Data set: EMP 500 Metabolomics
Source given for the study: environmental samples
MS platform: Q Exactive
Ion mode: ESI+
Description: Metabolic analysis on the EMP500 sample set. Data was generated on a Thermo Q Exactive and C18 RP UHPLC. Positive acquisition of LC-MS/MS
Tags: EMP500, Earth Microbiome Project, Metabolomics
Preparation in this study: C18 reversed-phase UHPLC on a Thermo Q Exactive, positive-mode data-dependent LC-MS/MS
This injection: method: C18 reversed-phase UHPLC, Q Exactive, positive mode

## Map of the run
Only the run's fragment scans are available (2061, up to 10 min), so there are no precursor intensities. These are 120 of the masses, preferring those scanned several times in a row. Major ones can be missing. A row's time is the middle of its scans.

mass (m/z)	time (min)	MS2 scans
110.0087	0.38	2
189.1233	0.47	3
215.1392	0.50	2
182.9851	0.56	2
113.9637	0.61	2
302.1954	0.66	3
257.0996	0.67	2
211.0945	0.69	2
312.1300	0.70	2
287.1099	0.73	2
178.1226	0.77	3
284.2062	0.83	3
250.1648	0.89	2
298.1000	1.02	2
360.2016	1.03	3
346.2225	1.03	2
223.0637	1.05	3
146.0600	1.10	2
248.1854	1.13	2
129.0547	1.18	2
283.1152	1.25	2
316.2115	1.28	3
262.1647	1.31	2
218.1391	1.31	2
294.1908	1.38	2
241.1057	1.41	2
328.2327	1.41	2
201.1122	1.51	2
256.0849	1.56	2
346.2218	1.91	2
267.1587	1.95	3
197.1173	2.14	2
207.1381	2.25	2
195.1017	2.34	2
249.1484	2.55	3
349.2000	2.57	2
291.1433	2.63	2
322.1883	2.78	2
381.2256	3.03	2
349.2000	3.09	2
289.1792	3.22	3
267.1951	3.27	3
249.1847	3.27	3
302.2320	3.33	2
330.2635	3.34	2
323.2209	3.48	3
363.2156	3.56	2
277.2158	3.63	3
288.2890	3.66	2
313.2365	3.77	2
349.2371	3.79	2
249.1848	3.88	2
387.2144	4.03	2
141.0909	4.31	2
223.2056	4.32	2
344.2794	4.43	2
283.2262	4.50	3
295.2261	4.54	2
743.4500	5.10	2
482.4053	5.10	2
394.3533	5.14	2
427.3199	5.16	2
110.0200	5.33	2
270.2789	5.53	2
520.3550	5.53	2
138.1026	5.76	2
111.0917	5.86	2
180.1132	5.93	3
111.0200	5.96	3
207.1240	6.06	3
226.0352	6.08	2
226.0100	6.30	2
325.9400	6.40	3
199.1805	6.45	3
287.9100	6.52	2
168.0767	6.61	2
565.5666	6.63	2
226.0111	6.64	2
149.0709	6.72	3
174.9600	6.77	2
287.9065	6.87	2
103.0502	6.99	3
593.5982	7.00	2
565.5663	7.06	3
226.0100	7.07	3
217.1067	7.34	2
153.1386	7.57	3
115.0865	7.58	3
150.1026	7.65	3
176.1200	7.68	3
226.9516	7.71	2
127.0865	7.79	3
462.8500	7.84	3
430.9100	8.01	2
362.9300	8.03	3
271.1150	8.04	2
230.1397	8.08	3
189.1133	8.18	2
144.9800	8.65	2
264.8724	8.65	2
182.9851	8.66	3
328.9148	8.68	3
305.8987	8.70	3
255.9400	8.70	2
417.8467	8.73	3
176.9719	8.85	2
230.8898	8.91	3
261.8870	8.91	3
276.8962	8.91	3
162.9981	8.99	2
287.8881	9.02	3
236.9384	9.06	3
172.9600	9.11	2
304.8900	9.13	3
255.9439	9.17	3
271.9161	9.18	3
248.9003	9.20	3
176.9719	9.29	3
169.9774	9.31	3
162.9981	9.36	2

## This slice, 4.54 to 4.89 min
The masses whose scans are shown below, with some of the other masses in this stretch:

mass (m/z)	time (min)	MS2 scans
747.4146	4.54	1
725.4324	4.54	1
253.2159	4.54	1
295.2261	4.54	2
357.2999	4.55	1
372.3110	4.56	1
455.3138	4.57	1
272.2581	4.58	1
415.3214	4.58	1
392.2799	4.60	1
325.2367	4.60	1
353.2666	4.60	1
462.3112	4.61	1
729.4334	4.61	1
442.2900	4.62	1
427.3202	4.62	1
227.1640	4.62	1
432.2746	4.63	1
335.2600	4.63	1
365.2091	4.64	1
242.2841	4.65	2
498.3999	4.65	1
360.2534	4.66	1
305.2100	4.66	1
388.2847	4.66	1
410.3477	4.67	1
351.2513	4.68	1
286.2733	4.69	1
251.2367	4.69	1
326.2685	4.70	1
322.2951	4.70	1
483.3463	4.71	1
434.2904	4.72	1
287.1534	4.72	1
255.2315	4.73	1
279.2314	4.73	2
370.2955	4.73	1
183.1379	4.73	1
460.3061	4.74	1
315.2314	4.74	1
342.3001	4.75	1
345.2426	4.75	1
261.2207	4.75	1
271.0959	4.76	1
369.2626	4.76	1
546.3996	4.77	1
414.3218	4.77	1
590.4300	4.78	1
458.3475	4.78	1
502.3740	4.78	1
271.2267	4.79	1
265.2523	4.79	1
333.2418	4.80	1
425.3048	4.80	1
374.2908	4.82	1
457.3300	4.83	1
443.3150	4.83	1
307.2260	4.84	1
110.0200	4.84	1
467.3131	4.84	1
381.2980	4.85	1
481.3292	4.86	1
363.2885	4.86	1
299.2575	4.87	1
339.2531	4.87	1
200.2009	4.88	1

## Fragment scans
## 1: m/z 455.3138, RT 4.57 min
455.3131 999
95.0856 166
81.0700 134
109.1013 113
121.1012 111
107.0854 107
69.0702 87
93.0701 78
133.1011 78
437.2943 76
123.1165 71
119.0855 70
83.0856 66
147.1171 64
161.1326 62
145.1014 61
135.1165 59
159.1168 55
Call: Ion C27H44NaO4+, likely [M+Na]+ of C27H44O4; structure open.
Fragment ions: 455.3131 C27H44NaO4+ (precursor); 161.1326 C12H17+; 159.1168 C12H15+; 147.1171 C11H15+; 145.1014 C11H13+; 135.1165 C10H15+; 133.1011 C10H13+; 123.1165 C9H15+; 119.0855 C9H11+; 109.1013 C8H13+; 107.0854 C8H11+; 95.0856 C7H11+; 93.0701 C7H9+; 83.0856 C6H11+; 81.0700 C6H9+; 69.0702 C5H9+
Ranked candidates for C27H44O4 [M+Na]+: 47% Calcitetrol, C=C1C(=CC=C2CCCC3(C)C2CCC3C(C)CCC(O)C(C)(C)O)CC(O)CC1O; 53% other

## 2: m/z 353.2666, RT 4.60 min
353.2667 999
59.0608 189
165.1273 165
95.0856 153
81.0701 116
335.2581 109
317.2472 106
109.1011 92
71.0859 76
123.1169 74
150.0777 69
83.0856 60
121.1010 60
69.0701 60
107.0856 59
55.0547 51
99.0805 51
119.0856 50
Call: Ion C21H37O4+, likely [M+H]+ of C21H36O4; structure open.
Fragment ions: 353.2667 C21H37O4+ (precursor); 335.2581 C21H35O3+; 317.2472 C21H33O2+; 165.1273 C11H17O+; 123.1169 C9H15+; 119.0856 C9H11+; 109.1011 C8H13+; 107.0856 C8H11+; 99.0805 C6H11O+; 95.0856 C7H11+; 83.0856 C6H11+; 81.0701 C6H9+; 71.0859 C5H11+; 69.0701 C5H9+; 55.0547 C4H7+

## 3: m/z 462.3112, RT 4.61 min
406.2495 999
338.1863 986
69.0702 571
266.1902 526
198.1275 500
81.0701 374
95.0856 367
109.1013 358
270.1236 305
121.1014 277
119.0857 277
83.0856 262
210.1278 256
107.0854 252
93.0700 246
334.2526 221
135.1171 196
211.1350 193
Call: Precursor loses C4H8 to 406.2495. By mass alone: 135.1171 C10H15+, 119.0857 C9H11+, 109.1013 C8H13+, 107.0854 C8H11+, 95.0856 C7H11+, 93.0700 C7H9+, 83.0856 C6H11+, 81.0701 C6H9+, 69.0702 C5H9+. Tentative formulas, best first: C29H40N3O2+, score 0.29. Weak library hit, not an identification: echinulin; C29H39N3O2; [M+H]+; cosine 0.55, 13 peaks.

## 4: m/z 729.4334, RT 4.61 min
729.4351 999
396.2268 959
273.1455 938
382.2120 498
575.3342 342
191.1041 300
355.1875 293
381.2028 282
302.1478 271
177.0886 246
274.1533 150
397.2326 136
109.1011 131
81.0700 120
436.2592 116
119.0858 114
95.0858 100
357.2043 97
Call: By mass alone: 119.0858 C9H11+, 109.1011 C8H13+, 95.0858 C7H11+, 81.0700 C6H9+. Formula: undetermined. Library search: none.

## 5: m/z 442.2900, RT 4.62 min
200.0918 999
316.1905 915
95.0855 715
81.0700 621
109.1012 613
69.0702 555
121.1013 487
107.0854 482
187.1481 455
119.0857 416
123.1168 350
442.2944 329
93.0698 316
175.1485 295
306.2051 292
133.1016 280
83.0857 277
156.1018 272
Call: By mass alone: 133.1016 C10H13+, 123.1168 C9H15+, 119.0857 C9H11+, 109.1012 C8H13+, 107.0854 C8H11+, 95.0855 C7H11+, 93.0698 C7H9+, 83.0857 C6H11+, 81.0700 C6H9+, 69.0702 C5H9+. Tentative formulas, best first: C22H40N3O6+, score 0.18. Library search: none.

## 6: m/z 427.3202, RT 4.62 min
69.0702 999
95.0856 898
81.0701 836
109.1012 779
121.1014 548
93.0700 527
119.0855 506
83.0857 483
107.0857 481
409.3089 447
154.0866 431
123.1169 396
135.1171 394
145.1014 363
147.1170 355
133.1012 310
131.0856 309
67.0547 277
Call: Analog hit: enoxolone | CC1(C(=O)O)CCC2(C)CCC3(C)C(=CC(=O)C4C5(C)CCC(O)C(C)(C)C5CCC43C)C2C1 | [M+H-H2O]+ | delta -26.0157 | -C2H2. Ion formula C28H43O3+. Treat the relationship as a lead only.
Fragment ions: 409.3089 C28H41O2+; 147.1170 C11H15+; 145.1014 C11H13+; 135.1171 C10H15+; 133.1012 C10H13+; 131.0856 C10H11+; 123.1169 C9H15+; 119.0855 C9H11+; 109.1012 C8H13+; 107.0857 C8H11+; 95.0856 C7H11+; 93.0700 C7H9+; 83.0857 C6H11+; 81.0701 C6H9+; 69.0702 C5H9+; 67.0547 C5H7+

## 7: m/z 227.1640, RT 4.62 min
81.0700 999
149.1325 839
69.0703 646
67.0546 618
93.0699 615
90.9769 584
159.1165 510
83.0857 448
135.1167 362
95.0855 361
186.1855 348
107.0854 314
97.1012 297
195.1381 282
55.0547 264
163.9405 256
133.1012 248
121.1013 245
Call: Ion C13H23O3+, likely [M+H]+ of C13H22O3; structure open. Class: Fatty Acyls.
Fragment ions: 195.1381 C12H19O2+; 159.1165 C12H15+; 149.1325 C11H17+; 135.1167 C10H15+; 133.1012 C10H13+; 107.0854 C8H11+; 97.1012 C7H13+; 95.0855 C7H11+; 93.0699 C7H9+; 83.0857 C6H11+; 81.0700 C6H9+; 69.0703 C5H9+; 67.0546 C5H7+; 55.0547 C4H7+

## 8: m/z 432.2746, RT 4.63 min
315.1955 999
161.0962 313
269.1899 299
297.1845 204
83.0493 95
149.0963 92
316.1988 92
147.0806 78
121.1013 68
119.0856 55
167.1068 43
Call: Ion C25H38NO5+, likely [M+NH4]+ of C25H34O5; structure open. Class: Prenol lipids.
Fragment ions: 315.1955 C20H27O3+; 297.1845 C20H25O2+; 269.1899 C19H25O+; 167.1068 C10H15O2+; 161.0962 C11H13O+; 149.0963 C10H13O+; 147.0806 C10H11O+; 119.0856 C9H11+; 83.0493 C5H7O+

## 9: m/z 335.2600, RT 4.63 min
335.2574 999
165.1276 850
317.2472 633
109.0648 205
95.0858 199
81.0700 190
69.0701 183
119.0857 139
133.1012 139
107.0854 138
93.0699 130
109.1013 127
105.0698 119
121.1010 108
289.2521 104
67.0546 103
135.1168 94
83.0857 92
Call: Ion C21H35O3+, likely [M+H]+ of C21H34O3; structure open.
Fragment ions: 335.2574 C21H35O3+ (precursor); 317.2472 C21H33O2+; 289.2521 C20H33O+; 165.1276 C11H17O+; 135.1168 C10H15+; 133.1012 C10H13+; 119.0857 C9H11+; 109.1013 C8H13+; 109.0648 C7H9O+; 107.0854 C8H11+; 105.0698 C8H9+; 95.0858 C7H11+; 93.0699 C7H9+; 83.0857 C6H11+; 81.0700 C6H9+; 69.0701 C5H9+; 67.0546 C5H7+

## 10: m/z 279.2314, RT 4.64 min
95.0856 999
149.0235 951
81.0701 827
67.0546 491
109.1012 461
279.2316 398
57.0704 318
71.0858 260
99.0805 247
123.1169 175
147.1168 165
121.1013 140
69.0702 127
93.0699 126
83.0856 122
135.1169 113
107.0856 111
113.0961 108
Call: Tentatively the lipid FA 18:2;O (C18H32O3, [M+H-H2O]+).
Fragment ions: 279.2316 C18H31O2+ (precursor); 147.1168 C11H15+; 135.1169 C10H15+; 123.1169 C9H15+; 113.0961 C7H13O+; 109.1012 C8H13+; 107.0856 C8H11+; 99.0805 C6H11O+; 95.0856 C7H11+; 93.0699 C7H9+; 83.0856 C6H11+; 81.0701 C6H9+; 71.0858 C5H11+; 69.0702 C5H9+; 67.0546 C5H7+; 57.0704 C4H9+

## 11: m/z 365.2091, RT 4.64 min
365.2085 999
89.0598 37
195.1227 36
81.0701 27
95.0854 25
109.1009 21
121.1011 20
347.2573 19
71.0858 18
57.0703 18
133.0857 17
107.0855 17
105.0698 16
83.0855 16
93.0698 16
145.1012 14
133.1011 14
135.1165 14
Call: The ion is C22H30NaO3+. This ion alone may not settle the call.
Fragment ions: 365.2085 C22H30NaO3+ (precursor); 145.1012 C11H13+; 135.1165 C10H15+; 133.1011 C10H13+; 109.1009 C8H13+; 107.0855 C8H11+; 105.0698 C8H9+; 95.0854 C7H11+; 93.0698 C7H9+; 83.0855 C6H11+; 81.0701 C6H9+; 71.0858 C5H11+; 57.0703 C4H9+

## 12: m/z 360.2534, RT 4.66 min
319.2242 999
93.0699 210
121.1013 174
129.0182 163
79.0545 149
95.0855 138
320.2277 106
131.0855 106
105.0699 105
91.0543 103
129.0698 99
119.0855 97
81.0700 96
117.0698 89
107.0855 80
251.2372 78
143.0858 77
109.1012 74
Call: The ion is C22H34NO3+.

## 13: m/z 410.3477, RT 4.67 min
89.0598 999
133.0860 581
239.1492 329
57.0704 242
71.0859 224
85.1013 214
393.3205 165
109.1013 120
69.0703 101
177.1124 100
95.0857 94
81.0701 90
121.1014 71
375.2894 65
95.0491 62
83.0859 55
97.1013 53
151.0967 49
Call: Tentatively 2-[2-[2-[2-(2-undecoxyethoxy)ethoxy]ethoxy]ethoxy]ethanol, CCCCCCCCCCCOCCOCCOCCOCCOCCO or a related isomer (C21H44O6, [M+NH4]+). Class: Organooxygen compounds.
Fragment ions: 393.3205 C21H45O6+; 239.1492 C10H23O6+; 151.0967 C6H15O4+; 109.1013 C8H13+; 97.1013 C7H13+; 95.0857 C7H11+; 95.0491 C6H7O+; 85.1013 C6H13+; 83.0859 C6H11+; 81.0701 C6H9+; 71.0859 C5H11+; 69.0703 C5H9+; 57.0704 C4H9+

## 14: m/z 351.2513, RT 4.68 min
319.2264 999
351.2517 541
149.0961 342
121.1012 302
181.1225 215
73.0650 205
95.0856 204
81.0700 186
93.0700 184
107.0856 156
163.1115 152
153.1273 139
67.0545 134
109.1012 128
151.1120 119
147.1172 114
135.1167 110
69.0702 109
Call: Ion C21H35O4+, likely [M+H]+ of C21H34O4; structure open.
Fragment ions: 351.2517 C21H35O4+ (precursor); 319.2264 C20H31O3+; 181.1225 C11H17O2+; 163.1115 C11H15O+; 153.1273 C10H17O+; 151.1120 C10H15O+; 149.0961 C10H13O+; 147.1172 C11H15+; 135.1167 C10H15+; 109.1012 C8H13+; 107.0856 C8H11+; 95.0856 C7H11+; 93.0700 C7H9+; 81.0700 C6H9+; 73.0650 C4H9O+; 69.0702 C5H9+; 67.0545 C5H7+

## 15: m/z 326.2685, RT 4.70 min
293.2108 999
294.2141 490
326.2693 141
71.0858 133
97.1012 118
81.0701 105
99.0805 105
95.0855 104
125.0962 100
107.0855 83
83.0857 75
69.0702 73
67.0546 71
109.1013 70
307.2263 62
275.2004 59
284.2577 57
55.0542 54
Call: The ion is C19H36NO3+. This scan alone may not settle the call. Some main peaks are unassigned, so the spectrum may be mixed.

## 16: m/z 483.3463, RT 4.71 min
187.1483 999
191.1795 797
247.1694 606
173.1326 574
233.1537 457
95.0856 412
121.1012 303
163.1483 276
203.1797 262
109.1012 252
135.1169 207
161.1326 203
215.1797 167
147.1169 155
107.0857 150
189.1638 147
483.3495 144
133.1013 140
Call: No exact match. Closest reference: Ursolic acid 3-acetate, CC(=O)OC1CCC2(C)C(CCC3(C)C2CC=C2C4C(C)C(C)CCC4(C(=O)O)CCC23C)C1(C)C ([M+H]+ 499.3782), shifted by -16.0313 (-CH4). So [M+H]+ of C31H46O4. Treat the relationship as a lead only.
Fragment ions: 483.3495 C31H47O4+ (precursor); 247.1694 C16H23O2+; 233.1537 C15H21O2+; 215.1797 C16H23+; 203.1797 C15H23+; 191.1795 C14H23+; 189.1638 C14H21+; 187.1483 C14H19+; 173.1326 C13H17+; 163.1483 C12H19+; 161.1326 C12H17+; 147.1169 C11H15+; 135.1169 C10H15+; 133.1013 C10H13+; 109.1012 C8H13+; 107.0857 C8H11+; 95.0856 C7H11+

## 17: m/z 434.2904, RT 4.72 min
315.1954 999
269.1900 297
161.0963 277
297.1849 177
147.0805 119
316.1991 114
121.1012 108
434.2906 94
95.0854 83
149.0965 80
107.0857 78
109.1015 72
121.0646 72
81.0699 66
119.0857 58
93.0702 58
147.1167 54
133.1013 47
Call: Ion C25H40NO5+, likely [M+NH4]+ of C25H36O5; structure open. Class: Prenol lipids.
Fragment ions: 434.2906 C25H40NO5+ (precursor); 315.1954 C20H27O3+; 269.1900 C19H25O+; 161.0963 C11H13O+; 149.0965 C10H13O+; 147.1167 C11H15+; 147.0805 C10H11O+; 133.1013 C10H13+; 121.0646 C8H9O+; 119.0857 C9H11+; 109.1015 C8H13+; 107.0857 C8H11+; 95.0854 C7H11+; 93.0702 C7H9+; 81.0699 C6H9+

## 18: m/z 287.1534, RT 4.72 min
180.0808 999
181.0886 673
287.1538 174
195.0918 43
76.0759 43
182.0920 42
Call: Ion C20H19N2+, likely [M+H]+ of C20H18N2; structure open.
Fragment ions: 287.1538 C20H19N2+ (precursor); 195.0918 C13H11N2+; 181.0886 C13H11N+•; 180.0808 C13H10N+

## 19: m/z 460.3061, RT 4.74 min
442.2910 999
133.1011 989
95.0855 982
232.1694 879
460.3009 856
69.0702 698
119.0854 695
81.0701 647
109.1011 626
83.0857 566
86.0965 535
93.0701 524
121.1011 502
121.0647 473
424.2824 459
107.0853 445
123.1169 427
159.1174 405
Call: By mass alone: 159.1174 C12H15+, 133.1011 C10H13+, 123.1169 C9H15+, 119.0854 C9H11+, 109.1011 C8H13+, 107.0853 C8H11+, 95.0855 C7H11+, 93.0701 C7H9+, 86.0965 C5H12N+, 83.0857 C6H11+, 81.0701 C6H9+, 69.0702 C5H9+. Formula: undetermined. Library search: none.

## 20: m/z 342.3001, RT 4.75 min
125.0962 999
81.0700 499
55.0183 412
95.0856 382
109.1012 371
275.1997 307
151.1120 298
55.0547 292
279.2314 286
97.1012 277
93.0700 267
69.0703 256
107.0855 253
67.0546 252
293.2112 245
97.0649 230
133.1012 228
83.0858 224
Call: Ion C20H40NO3+, likely [M+NH4]+ of C20H36O3; structure open.
Fragment ions: 279.2314 C18H31O2+; 151.1120 C10H15O+; 133.1012 C10H13+; 125.0962 C8H13O+; 109.1012 C8H13+; 107.0855 C8H11+; 97.1012 C7H13+; 97.0649 C6H9O+; 95.0856 C7H11+; 93.0700 C7H9+; 83.0858 C6H11+; 81.0700 C6H9+; 69.0703 C5H9+; 67.0546 C5H7+; 55.0547 C4H7+; 55.0183 C3H3O+

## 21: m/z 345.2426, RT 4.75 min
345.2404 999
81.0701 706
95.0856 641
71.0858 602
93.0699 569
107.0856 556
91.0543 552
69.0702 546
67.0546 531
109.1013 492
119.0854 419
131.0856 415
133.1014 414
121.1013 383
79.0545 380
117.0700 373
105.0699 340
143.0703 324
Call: Ion C22H33O3+, likely [M+H]+ of C22H32O3; structure open. This scan alone may not settle the call.
Fragment ions: 345.2404 C22H33O3+ (precursor); 143.0703 C7H11O3+; 133.1014 C10H13+; 131.0856 C10H11+; 119.0854 C9H11+; 117.0700 C9H9+; 109.1013 C8H13+; 107.0856 C8H11+; 105.0699 C8H9+; 95.0856 C7H11+; 93.0699 C7H9+; 91.0543 C7H7+; 81.0701 C6H9+; 79.0545 C6H7+; 71.0858 C5H11+; 69.0702 C5H9+; 67.0546 C5H7+

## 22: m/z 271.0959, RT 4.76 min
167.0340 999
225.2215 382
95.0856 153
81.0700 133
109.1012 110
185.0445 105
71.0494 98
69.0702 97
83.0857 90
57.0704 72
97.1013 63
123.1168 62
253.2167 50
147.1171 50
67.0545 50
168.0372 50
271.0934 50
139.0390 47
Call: Tentatively 5-hydroxy-7-methoxy-2-phenyl-2,3-dihydrochromen-4-one, COc1cc(O)c2c(c1)OC(c1ccccc1)CC2=O or a related isomer (C16H14O4, [M+H]+).
Fragment ions: 167.0340 C8H7O4+; 139.0390 C7H7O3+; 81.0700 C6H9+; 71.0494 C4H7O+; 69.0702 C5H9+; 67.0545 C5H7+; 57.0704 C4H9+
Ranked candidates for C16H14O4 [M+H]+: 20% 5-hydroxy-7-methoxy-2-phenyl-2,3-dihydrochromen-4-one, COc1cc(O)c2c(c1)OC(c1ccccc1)CC2=O; 8% 8-Hydroxy-5-methoxyflavanone, COc1ccc(O)c2c1C(=O)CC(c1ccccc1)O2; 72% other

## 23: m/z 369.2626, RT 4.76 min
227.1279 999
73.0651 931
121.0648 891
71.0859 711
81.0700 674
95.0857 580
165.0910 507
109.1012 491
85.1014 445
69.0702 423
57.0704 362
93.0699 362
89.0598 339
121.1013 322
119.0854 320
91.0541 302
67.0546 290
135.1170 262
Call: Ion C21H37O5+, likely [M+H]+ of C21H36O5; structure open.
Fragment ions: 227.1279 C12H19O4+; 165.0910 C10H13O2+; 135.1170 C10H15+; 121.0648 C8H9O+; 119.0854 C9H11+; 109.1012 C8H13+; 95.0857 C7H11+; 93.0699 C7H9+; 91.0541 C7H7+; 85.1014 C6H13+; 81.0700 C6H9+; 73.0651 C4H9O+; 71.0859 C5H11+; 69.0702 C5H9+; 67.0546 C5H7+; 57.0704 C4H9+

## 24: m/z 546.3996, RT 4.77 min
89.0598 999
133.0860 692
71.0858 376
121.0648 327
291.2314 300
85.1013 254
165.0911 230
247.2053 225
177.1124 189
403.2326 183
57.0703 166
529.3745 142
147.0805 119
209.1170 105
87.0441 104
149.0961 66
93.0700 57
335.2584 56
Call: Tentatively CCCCCCCCCc1ccc(OCCOCCOCCOCCOCCOCCOCCO)cc1 or a related isomer (C29H52O8, [M+NH4]+). Class: Benzene and substituted derivatives.
Fragment ions: 529.3745 C29H53O8+; 403.2326 C20H35O8+; 291.2314 C19H31O2+; 247.2053 C17H27O+; 209.1170 C12H17O3+; 165.0911 C10H13O2+; 149.0961 C10H13O+; 147.0805 C10H11O+; 121.0648 C8H9O+; 93.0700 C7H9+; 87.0441 C4H7O2+; 85.1013 C6H13+; 71.0858 C5H11+; 57.0703 C4H9+
Ranked candidates for C29H52O8 [M+NH4]+: 22% CCCCCCCCCc1ccc(OCCOCCOCCOCCOCCOCCOCCO)cc1; 18% CCCCCCC(C)(C)c1ccc(OCCOCCOCCOCCOCCOCCOCCO)cc1; 60% other

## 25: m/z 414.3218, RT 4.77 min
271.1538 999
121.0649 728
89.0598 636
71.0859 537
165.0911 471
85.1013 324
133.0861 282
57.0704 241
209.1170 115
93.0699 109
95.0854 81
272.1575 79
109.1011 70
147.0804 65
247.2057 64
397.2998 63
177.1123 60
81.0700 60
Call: Tentatively nonoxynol 4, CCCCCCCCCc1ccc(OCCOCCOCCOCCO)cc1 or a related isomer (C23H40O5, [M+NH4]+).
Fragment ions: 271.1538 C14H23O5+; 209.1170 C12H17O3+; 165.0911 C10H13O2+; 147.0804 C10H11O+; 121.0649 C8H9O+; 109.1011 C8H13+; 95.0854 C7H11+; 93.0699 C7H9+; 85.1013 C6H13+; 81.0700 C6H9+; 71.0859 C5H11+; 57.0704 C4H9+

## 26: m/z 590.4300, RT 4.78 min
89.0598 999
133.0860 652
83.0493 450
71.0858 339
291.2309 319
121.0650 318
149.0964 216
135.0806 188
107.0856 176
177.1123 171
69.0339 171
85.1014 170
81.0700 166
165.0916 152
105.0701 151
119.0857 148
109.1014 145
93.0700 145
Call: [M+NH4]+ of C31H56O9; best candidate, uncertain: CCCCCCCCCc1ccc(OCCOCCOCCOCCOCCOCCOCCOCCO)cc1. This scan alone may not settle the call.
Fragment ions: 291.2309 C19H31O2+; 165.0916 C10H13O2+; 149.0964 C10H13O+; 135.0806 C9H11O+; 121.0650 C8H9O+; 119.0857 C9H11+; 109.1014 C8H13+; 107.0856 C8H11+; 105.0701 C8H9+; 93.0700 C7H9+; 85.1014 C6H13+; 83.0493 C5H7O+; 81.0700 C6H9+; 71.0858 C5H11+; 69.0339 C4H5O+
Ranked candidates for C31H56O9 [M+NH4]+: 63% CCCCCCCCCc1ccc(OCCOCCOCCOCCOCCOCCOCCOCCO)cc1; 37% other

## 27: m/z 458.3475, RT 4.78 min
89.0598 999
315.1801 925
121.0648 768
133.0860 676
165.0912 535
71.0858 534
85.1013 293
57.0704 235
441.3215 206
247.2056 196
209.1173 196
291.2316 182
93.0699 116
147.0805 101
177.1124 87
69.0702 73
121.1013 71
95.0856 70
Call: Ion C25H48NO6+, likely [M+NH4]+ of C25H44O6; structure open.
Fragment ions: 441.3215 C25H45O6+; 315.1801 C16H27O6+; 247.2056 C17H27O+; 209.1173 C12H17O3+; 165.0912 C10H13O2+; 147.0805 C10H11O+; 121.0648 C8H9O+; 95.0856 C7H11+; 93.0699 C7H9+; 85.1013 C6H13+; 71.0858 C5H11+; 69.0702 C5H9+; 57.0704 C4H9+
Ranked candidates for C25H44O6 [M+NH4]+: 28% CCCCCCC(C)(C)c1ccc(OCCOCCOCCOCCOCCO)cc1; 14% CCCCCCCCCc1ccc(OCCOCCOCCOCCOCCO)cc1; 58% other

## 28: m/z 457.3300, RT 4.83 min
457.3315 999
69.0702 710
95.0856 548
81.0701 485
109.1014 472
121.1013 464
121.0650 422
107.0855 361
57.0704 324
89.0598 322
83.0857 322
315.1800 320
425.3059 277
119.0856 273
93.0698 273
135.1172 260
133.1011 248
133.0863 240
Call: The ion is C29H45O4+.
Fragment ions: 457.3315 C29H45O4+ (precursor); 425.3059 C28H41O3+; 135.1172 C10H15+; 133.1011 C10H13+; 121.0650 C8H9O+; 119.0856 C9H11+; 109.1014 C8H13+; 107.0855 C8H11+; 95.0856 C7H11+; 93.0698 C7H9+; 83.0857 C6H11+; 81.0701 C6H9+; 69.0702 C5H9+; 57.0704 C4H9+

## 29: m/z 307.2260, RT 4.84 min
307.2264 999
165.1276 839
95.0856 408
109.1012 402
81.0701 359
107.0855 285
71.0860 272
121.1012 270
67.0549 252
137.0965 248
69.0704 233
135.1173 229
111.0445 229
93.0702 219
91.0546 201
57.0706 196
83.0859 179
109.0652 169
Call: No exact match. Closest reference: FA 18:4 ([M+H]+ 277.2162), shifted by +30.0106 (+CH2O). Formula C19H30O3, [M+H]+. Treat the relationship as a lead only.
Fragment ions: 307.2264 C19H31O3+ (precursor); 165.1276 C11H17O+; 137.0965 C9H13O+; 135.1173 C10H15+; 111.0445 C6H7O2+; 109.1012 C8H13+; 109.0652 C7H9O+; 107.0855 C8H11+; 95.0856 C7H11+; 93.0702 C7H9+; 91.0546 C7H7+; 83.0859 C6H11+; 81.0701 C6H9+; 71.0860 C5H11+; 69.0704 C5H9+; 67.0549 C5H7+; 57.0706 C4H9+

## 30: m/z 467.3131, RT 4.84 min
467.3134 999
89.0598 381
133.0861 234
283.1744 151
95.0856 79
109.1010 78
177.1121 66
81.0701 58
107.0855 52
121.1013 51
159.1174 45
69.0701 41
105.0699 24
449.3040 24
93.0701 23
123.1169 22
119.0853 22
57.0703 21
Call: Tentative composition C28H44NaO4+. This ion alone may not settle the call.
Fragment ions: 467.3134 C28H44NaO4+ (precursor); 449.3040 C28H42NaO3+; 159.1174 C12H15+; 123.1169 C9H15+; 119.0853 C9H11+; 109.1010 C8H13+; 107.0855 C8H11+; 105.0699 C8H9+; 95.0856 C7H11+; 93.0701 C7H9+; 81.0701 C6H9+; 69.0701 C5H9+; 57.0703 C4H9+

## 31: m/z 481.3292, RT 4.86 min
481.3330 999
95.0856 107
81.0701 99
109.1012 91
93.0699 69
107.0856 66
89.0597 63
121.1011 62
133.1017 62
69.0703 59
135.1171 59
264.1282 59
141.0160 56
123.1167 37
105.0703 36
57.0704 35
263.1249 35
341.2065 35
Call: By mass alone: 135.1171 C10H15+, 133.1017 C10H13+, 123.1167 C9H15+, 109.1012 C8H13+, 107.0856 C8H11+, 105.0703 C8H9+, 95.0856 C7H11+, 93.0699 C7H9+, 89.0597 C4H9O2+, 81.0701 C6H9+, 69.0703 C5H9+, 57.0704 C4H9+. Formula: undetermined. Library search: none.

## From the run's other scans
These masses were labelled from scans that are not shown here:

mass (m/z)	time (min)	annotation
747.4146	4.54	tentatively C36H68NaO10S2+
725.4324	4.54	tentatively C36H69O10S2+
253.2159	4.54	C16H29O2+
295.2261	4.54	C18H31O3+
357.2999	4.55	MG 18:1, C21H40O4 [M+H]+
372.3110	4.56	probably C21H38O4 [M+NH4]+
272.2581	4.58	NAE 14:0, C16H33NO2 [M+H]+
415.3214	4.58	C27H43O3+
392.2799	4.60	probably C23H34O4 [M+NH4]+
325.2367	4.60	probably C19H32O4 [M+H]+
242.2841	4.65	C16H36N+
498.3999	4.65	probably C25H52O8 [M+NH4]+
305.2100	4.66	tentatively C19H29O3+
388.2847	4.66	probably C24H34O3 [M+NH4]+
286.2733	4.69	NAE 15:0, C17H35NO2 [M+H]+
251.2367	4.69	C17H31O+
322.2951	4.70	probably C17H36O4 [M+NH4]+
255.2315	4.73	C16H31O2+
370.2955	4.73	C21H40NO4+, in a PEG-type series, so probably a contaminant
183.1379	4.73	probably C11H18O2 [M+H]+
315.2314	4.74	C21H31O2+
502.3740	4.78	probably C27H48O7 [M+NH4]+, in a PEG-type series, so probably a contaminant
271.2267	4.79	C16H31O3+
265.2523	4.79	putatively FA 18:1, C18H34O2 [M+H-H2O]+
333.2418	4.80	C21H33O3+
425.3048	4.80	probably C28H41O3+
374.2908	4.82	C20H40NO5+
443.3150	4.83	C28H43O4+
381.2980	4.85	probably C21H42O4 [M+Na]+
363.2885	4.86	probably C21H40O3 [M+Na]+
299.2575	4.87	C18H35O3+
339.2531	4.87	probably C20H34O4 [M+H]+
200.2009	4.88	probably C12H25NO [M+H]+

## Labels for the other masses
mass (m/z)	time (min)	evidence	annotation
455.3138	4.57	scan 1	probably C27H44O4 [M+Na]+
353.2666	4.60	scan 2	probably C21H36O4 [M+H]+
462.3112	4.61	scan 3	unknown
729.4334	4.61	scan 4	unknown
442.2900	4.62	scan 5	unknown
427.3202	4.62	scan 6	C28H43O3+
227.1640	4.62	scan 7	probably C13H22O3 [M+H]+
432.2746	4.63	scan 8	probably C25H34O5 [M+NH4]+
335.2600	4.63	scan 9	probably C21H34O3 [M+H]+
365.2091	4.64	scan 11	probably C22H30NaO3+
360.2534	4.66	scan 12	probably C22H34NO3+
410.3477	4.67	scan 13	tentatively 2-[2-[2-[2-(2-undecoxyethoxy)ethoxy]ethoxy]ethoxy]ethanol or an isomer, C21H44O6 [M+NH4]+, usually a lab contaminant
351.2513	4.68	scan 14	probably C21H34O4 [M+H]+
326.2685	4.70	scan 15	probably C19H36NO3+ (the spectrum may be mixed), in a PEG-type series, so probably a contaminant
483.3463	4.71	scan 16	probably C31H46O4 [M+H]+
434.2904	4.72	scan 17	probably C25H36O5 [M+NH4]+
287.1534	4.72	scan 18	probably C20H18N2 [M+H]+
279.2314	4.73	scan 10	tentatively FA 18:2;O, C18H32O3 [M+H-H2O]+
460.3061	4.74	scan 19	unknown
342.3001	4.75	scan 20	probably C20H36O3 [M+NH4]+
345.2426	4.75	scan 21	probably C22H32O3 [M+H]+
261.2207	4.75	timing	probably [M+H-2H2O]+ of the molecule that gives 279.2314 (tentatively FA 18:2;O)
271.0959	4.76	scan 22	tentatively 5-hydroxy-7-methoxy-2-phenyl-2,3-dihydrochromen-4-one or an isomer, C16H14O4 [M+H]+
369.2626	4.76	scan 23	probably C21H36O5 [M+H]+
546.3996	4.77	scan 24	tentatively CCCCCCCCCc1ccc(OCCOCCOCCOCCOCCOCCOCCO)cc1 or an isomer, C29H52O8 [M+NH4]+, usually a lab contaminant
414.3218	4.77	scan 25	tentatively nonoxynol 4 or an isomer, C23H40O5 [M+NH4]+, usually a lab contaminant
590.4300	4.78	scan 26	tentatively CCCCCCCCCc1ccc(OCCOCCOCCOCCOCCOCCOCCOCCO)cc1, C31H56O9 [M+NH4]+, usually a lab contaminant
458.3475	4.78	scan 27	probably C25H44O6 [M+NH4]+, in a PEG-type series, so probably a contaminant
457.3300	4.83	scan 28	C29H45O4+
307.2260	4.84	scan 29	probably C19H30O3 [M+H]+
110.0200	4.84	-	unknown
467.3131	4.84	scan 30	tentatively C28H44NaO4+
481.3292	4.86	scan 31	unknown

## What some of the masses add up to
- At 4.73 min, 2 masses probably come from one molecule, tentatively FA 18:2;O (C18H32O3): 279.2314 [M+H-H2O]+ and 261.2207 [M+H-2H2O]+.